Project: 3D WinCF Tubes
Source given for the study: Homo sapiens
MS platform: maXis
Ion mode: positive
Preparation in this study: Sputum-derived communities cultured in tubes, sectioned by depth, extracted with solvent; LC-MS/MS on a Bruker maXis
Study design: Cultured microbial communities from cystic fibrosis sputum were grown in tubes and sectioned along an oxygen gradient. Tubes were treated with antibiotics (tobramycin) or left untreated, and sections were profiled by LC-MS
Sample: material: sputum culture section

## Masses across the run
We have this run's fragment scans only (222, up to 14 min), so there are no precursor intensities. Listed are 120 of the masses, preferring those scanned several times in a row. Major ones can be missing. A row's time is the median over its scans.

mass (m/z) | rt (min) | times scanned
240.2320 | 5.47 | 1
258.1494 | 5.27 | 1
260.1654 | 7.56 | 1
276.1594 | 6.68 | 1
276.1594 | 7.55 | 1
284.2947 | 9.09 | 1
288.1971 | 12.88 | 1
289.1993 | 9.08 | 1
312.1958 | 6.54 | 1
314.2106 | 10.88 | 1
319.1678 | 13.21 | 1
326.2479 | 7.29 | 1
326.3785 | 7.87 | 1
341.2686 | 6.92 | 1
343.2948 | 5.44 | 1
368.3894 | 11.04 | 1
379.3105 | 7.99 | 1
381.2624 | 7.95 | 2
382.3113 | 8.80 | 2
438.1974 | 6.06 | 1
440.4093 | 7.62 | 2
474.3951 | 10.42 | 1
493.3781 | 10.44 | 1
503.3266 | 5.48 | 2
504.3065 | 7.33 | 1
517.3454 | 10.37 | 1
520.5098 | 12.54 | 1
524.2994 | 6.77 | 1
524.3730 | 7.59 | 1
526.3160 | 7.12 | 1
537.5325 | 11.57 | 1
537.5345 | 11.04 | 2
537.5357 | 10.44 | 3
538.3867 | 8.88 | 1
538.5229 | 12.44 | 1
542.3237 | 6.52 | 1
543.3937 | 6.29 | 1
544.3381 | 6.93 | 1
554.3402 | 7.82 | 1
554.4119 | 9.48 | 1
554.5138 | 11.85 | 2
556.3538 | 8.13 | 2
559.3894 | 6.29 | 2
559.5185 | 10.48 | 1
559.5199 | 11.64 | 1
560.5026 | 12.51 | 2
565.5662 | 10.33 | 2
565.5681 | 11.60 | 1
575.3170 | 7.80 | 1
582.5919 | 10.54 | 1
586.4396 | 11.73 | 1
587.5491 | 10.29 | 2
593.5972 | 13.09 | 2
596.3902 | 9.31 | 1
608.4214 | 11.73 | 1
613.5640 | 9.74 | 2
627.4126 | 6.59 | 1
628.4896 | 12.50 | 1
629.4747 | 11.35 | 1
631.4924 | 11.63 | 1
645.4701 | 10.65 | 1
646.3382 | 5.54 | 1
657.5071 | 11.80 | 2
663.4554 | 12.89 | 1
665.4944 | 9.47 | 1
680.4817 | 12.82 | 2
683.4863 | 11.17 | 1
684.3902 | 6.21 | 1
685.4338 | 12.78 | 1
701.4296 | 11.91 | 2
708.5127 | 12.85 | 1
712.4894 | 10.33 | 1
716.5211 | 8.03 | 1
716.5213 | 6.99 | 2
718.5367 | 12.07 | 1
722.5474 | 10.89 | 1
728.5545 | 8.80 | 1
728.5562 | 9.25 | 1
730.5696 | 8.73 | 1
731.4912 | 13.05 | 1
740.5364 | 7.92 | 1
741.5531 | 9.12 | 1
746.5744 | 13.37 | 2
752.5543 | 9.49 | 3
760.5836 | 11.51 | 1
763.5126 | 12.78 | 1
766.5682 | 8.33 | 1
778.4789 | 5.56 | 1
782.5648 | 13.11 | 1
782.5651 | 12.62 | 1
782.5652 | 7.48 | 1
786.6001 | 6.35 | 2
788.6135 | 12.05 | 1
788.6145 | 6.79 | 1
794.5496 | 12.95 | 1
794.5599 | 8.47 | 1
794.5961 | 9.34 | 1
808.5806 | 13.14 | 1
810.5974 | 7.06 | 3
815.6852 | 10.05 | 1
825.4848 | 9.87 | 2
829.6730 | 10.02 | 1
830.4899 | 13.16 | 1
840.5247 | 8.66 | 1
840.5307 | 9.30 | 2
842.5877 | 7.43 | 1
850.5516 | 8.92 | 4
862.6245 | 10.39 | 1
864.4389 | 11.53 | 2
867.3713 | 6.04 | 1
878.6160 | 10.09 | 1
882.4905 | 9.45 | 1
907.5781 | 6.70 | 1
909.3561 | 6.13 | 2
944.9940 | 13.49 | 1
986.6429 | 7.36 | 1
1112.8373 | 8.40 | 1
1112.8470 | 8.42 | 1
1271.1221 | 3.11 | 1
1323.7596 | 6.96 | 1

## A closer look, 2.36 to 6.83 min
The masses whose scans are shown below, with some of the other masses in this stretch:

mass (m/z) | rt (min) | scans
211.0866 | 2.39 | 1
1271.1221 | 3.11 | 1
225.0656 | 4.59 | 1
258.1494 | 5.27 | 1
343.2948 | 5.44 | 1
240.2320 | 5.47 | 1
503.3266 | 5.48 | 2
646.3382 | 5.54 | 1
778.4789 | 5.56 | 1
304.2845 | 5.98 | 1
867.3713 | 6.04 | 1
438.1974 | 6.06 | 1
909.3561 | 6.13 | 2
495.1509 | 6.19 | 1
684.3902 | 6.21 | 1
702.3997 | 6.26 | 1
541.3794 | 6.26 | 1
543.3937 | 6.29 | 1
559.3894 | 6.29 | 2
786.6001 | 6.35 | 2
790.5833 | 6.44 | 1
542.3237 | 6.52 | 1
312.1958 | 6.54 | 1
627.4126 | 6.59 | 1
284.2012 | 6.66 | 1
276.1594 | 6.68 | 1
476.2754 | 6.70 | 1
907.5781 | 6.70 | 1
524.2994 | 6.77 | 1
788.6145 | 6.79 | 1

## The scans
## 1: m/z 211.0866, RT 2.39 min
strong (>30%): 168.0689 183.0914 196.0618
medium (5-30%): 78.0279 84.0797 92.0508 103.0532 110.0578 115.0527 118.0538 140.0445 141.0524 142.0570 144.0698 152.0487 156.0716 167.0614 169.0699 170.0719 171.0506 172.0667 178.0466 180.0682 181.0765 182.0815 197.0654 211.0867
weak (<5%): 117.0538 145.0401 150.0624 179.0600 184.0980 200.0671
Ion C13H11N2O+, likely [M+H]+ of C13H10N2O; structure open. Estimated probability 0.93. Class: Diazanaphthalenes.
Peaks:
  103.0532 C8H7+ loss of C5H4N2O
  115.0527 C9H7+ loss of C4H4N2O
  145.0401 C8H5N2O+ loss of C5H6
  152.0487 C11H6N+ loss of C2H5NO
  179.0600 C12H7N2+ loss of CH4O
  181.0765 C12H9N2+ loss of CH2O
  183.0914 C12H11N2+ loss of CO
  211.0867 C13H11N2O+ precursor
Chance of each structure:
  Pyocyanin, C[n+]1c2ccccc2nc2c([O-])cccc21 as [M+H]+ (0.23)
  C[n+]1c2ccccc2nc2cc(O)ccc21 as [M]+ (0.11)
  1-Methoxyphenazine, COc1cccc2nc3ccccc3nc12 as [M+H]+ (0.10)
  none of these (0.56)

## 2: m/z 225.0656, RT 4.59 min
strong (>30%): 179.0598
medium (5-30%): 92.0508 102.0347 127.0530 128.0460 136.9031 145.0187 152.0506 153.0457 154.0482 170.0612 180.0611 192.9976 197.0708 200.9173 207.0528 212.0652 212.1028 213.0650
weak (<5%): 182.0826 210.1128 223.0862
[M+H]+ of C13H8N2O2; a weak lead is phenazine-1-carboxylic acid, O=C(O)c1cccc2nc3ccccc3nc12 or something close to it. A better scan would help confirm this. Estimated probability 0.53.
Peaks:
  102.0347 C7H4N+ loss of C6H5NO2
  127.0530 C10H7+ loss of C3H2N2O2
  179.0598 C12H7N2+ loss of CH2O2
  197.0708 C12H9N2O+ loss of CO
  207.0528 C13H7N2O+ loss of H2O

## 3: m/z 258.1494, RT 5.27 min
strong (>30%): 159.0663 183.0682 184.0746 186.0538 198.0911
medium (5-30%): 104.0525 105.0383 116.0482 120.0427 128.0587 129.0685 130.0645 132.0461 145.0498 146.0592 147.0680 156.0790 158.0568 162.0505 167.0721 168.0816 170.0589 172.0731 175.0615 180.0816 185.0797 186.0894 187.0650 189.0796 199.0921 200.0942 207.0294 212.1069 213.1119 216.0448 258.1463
Neutral losses: C2H6O to 212.1069. Ranked ion formulas (unconfirmed): C16H20NO2+, score 0.89. Top candidate: [M+H]+ of C16H19NO2. Under C16H20NO2+: assigned ions: 212.1069 C14H14NO+, 198.0911 C13H12NO+, 186.0894 C12H12NO+, 186.0538 C11H8NO2+, 180.0816 C13H10N+, 170.0589 C11H8NO+, 168.0816 C12H10N+, 156.0790 C11H10N+, 146.0592 C9H8NO+, 130.0645 C9H8N+, 129.0685 C10H9+, 120.0427 C7H6NO+, 116.0482 C8H6N+. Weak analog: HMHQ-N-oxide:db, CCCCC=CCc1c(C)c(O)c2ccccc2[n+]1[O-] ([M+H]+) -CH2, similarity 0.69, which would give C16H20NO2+.

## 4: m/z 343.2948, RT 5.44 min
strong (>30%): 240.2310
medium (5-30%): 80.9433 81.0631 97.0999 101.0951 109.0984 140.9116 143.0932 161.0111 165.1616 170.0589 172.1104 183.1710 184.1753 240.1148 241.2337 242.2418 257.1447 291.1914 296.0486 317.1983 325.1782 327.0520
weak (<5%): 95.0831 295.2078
The ion is C19H39N2O3+. Estimated probability 1.00. Class: Carboxylic acids and derivatives.
Peaks:
  97.0999 C7H13+
  101.0951 C6H13O+
  172.1104 C12H14N+
  240.2310 C15H30NO+ loss of C4H9NO2

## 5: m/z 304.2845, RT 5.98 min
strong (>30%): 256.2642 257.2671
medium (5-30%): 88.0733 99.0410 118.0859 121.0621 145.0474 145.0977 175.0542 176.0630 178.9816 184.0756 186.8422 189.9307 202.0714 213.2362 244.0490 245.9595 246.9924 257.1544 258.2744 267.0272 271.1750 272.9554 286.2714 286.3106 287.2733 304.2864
The ion is C17H38NO3+. Much of the strong signal is not assigned to this ion.

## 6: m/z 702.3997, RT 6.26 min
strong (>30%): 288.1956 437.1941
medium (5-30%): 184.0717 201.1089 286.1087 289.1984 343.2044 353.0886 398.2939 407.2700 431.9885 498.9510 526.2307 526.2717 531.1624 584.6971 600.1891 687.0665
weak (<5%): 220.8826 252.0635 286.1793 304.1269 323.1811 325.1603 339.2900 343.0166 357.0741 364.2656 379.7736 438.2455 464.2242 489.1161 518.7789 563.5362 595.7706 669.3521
Ranked ion formulas (unconfirmed): C42H56NO8+, score 0.12.

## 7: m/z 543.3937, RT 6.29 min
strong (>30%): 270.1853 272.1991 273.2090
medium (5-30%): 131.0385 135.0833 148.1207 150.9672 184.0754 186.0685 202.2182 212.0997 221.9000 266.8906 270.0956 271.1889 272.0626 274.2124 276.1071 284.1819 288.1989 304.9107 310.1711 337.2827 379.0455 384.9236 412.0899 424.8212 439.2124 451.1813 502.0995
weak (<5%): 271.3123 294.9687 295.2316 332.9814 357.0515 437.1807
Ion formula probably C36H51N2O2+. A better scan would help confirm this. Estimated probability 0.81.
Peaks:
  270.1853 C18H24NO+
  272.1991 C18H26NO+
  337.2827 C20H37N2O2+

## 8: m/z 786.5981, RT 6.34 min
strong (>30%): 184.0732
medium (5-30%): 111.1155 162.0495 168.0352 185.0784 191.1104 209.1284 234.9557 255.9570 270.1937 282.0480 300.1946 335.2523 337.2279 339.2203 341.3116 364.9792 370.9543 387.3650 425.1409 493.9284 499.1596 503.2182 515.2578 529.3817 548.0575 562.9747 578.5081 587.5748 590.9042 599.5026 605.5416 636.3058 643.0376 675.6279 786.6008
PC 36:2, C44H84NO8P, [M+H]+; phosphatidylcholine by its class-specific fragments. Only the total of carbons and double bonds is known.
Peaks:
  111.1155 C8H15+
  209.1284 C9H22O3P+
  529.3817 C26H58O8P+
  587.5748 C40H75O2+ loss of C4H10NO6P
  786.6008 C44H85NO8P+ precursor

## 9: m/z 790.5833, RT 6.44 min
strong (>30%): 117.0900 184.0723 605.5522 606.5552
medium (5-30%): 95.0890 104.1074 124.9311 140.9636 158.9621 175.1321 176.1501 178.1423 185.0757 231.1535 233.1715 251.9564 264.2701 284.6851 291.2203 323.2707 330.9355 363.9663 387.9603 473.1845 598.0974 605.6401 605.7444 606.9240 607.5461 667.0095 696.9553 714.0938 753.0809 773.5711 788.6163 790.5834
By mass alone: 104.1074 C5H14NO+.

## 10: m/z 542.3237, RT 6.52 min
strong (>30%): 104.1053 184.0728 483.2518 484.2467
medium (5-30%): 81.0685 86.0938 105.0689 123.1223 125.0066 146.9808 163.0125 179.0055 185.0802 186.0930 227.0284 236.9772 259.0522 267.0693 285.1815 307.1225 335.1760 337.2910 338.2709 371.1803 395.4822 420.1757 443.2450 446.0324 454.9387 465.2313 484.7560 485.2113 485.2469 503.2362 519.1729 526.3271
Likely the lipid LPC 20:5 (C28H48NO7P, [M+H]+). Estimated probability 0.74.
Peaks:
  81.0685 C6H9+
  104.1053 C5H14NO+
  105.0689 C8H9+
  185.0802 C9H13O4+
  335.1760 C19H28O3P+
  483.2518 C25H40O7P+ loss of C3H9N
  484.2467 C24H39NO7P+ loss of C4H10

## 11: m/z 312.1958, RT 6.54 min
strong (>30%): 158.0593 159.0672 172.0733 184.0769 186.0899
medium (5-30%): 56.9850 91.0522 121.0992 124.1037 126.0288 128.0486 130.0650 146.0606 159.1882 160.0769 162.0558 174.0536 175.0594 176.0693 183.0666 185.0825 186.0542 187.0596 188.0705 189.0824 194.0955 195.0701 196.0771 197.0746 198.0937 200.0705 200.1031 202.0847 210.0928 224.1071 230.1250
By mass alone: 130.0650 C9H8N+. Often a marker: 130.0650 (indole methylene); isomers are possible.

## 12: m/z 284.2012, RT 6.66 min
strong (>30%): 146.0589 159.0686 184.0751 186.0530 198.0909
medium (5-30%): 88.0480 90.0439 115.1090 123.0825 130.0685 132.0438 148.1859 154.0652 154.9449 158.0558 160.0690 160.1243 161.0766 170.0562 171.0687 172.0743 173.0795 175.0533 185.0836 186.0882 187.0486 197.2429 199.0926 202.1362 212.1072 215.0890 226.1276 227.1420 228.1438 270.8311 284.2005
Ranked ion formulas (unconfirmed): C19H26NO+, score 0.79. Top candidate: [M+H]+ of C19H25NO. Under C19H26NO+: assigned ions: 227.1420 C16H19O+, 212.1072 C14H14NO+, 198.0909 C13H12NO+, 172.0743 C11H10NO+, 154.0652 C11H8N+, 146.0589 C9H8NO+, 132.0438 C8H6NO+.

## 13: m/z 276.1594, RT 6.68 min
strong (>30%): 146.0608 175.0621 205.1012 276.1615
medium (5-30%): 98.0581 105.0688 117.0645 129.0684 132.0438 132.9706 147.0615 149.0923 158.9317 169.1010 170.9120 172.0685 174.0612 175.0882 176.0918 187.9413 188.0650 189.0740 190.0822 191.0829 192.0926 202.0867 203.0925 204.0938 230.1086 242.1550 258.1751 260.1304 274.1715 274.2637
Ion formula probably C16H22NO3+. Estimated probability 0.63.
Peaks:
  105.0688 C8H9+ loss of C8H13NO3
  129.0684 C10H9+ loss of C6H13NO3
  132.0438 C8H6NO+ loss of C8H16O2
  146.0608 C9H8NO+ loss of C7H14O2
  169.1010 C13H13+ loss of C3H9NO3
  202.0867 C12H12NO2+ loss of C4H10O
  205.1012 C16H13+
  276.1615 C16H22NO3+ precursor

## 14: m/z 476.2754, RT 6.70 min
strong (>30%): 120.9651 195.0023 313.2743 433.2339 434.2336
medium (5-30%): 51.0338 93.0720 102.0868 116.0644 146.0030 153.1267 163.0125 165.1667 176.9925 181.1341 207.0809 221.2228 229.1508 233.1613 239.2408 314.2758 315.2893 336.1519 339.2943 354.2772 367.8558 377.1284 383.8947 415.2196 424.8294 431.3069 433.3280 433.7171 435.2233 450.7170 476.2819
Tentatively the lipid LPE 16:0 (C21H44NO7P, [M+Na]+). Estimated probability 0.54.
Peaks:
  153.1267 C10H17O+
  163.0125 C3H9NaO4P+
  176.9925 C3H7NaO5P+
  195.0023 C3H9NaO6P+
  313.2743 C19H37O3+ loss of C2H7NNaO4P
  315.2893 C19H39O3+ loss of C2H5NNaO4P
  336.1519 C12H28NNaO6P+ loss of C9H16O
  354.2772 C17H41NO4P+ loss of C4H3NaO3
  415.2196 C19H37NaO6P+ loss of C2H7NO
  433.2339 C19H39NaO7P+ loss of C2H5N

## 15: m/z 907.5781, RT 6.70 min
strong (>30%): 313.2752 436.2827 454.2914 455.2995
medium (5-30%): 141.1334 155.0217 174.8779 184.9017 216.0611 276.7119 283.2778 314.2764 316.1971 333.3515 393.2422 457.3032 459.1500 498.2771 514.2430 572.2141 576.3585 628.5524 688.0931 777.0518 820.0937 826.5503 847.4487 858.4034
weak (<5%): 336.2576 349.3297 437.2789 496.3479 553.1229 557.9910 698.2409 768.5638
Comes out with scan 14, and together they fit one molecule, C21H44NO7P, as [M+Na]+ there and [2M+H]+ here. So this ion is probably C42H89N2O14P2+.
Peaks:
  155.0217 C2H8N2O4P+
  216.0611 C5H15NO6P+
  333.3515 C24H45+
  768.5638 C40H84NO8P2+ loss of C2H5NO6
  826.5503 C38H86NO13P2+ loss of C4H3NO

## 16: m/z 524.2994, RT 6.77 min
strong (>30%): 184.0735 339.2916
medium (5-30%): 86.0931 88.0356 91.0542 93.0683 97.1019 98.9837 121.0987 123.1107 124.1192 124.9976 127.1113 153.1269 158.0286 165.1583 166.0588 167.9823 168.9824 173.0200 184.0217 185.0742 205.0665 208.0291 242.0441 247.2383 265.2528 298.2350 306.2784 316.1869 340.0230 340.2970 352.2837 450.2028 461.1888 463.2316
The ion is C24H47NO9P+.

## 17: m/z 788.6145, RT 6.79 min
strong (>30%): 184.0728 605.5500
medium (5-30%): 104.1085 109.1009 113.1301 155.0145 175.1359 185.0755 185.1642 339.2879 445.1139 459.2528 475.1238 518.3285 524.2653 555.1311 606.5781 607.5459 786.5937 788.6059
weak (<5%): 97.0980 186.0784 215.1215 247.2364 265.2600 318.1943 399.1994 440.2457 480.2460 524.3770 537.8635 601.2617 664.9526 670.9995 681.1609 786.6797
phosphatidylcholine; PC 36:1; C44H86NO8P; [M+H]+. Sum composition; the individual chains are not resolved.
Peaks:
  109.1009 C8H13+
  339.2879 C21H39O3+
  605.5500 C39H73O4+ loss of C5H14NO4P
  606.5781 C39H76NO3+ loss of C5H11O5P
  607.5459 C42H71O2+
  788.6059 C44H87NO8P+ precursor

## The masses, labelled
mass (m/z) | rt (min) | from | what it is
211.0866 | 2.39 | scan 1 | probably C13H10N2O [M+H]+
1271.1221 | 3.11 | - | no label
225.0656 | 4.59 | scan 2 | tentatively phenazine-1-carboxylic acid or an isomer, C13H8N2O2 [M+H]+
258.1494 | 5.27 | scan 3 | no label
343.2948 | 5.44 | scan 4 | C19H39N2O3+
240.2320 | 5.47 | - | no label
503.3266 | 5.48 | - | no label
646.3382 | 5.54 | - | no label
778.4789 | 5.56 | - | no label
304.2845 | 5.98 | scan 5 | probably C17H38NO3+ (the spectrum may be mixed)
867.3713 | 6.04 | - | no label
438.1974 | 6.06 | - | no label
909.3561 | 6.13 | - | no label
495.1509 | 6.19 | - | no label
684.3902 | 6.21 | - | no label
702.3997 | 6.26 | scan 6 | no label
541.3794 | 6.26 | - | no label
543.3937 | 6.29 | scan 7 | tentatively C36H51N2O2+
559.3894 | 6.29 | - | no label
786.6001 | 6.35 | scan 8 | PC 36:2, C44H84NO8P [M+H]+
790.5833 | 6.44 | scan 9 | no label
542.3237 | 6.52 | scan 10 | likely LPC 20:5, C28H48NO7P [M+H]+
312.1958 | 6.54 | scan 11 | no label
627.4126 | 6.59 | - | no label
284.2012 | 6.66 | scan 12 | no label
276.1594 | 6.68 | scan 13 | tentatively C16H22NO3+
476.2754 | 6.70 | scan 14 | tentatively LPE 16:0, C21H44NO7P [M+Na]+
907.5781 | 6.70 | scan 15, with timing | probably [2M+H]+ of the molecule that gives 476.2754 (tentatively LPE 16:0)
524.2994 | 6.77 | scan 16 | probably C24H47NO9P+
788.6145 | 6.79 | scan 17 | PC 36:1, C44H86NO8P [M+H]+

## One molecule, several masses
- At 6.70 min, 2 masses probably come from one molecule, tentatively LPE 16:0 (C21H44NO7P): 476.2754 [M+Na]+ and 907.5781 [2M+H]+.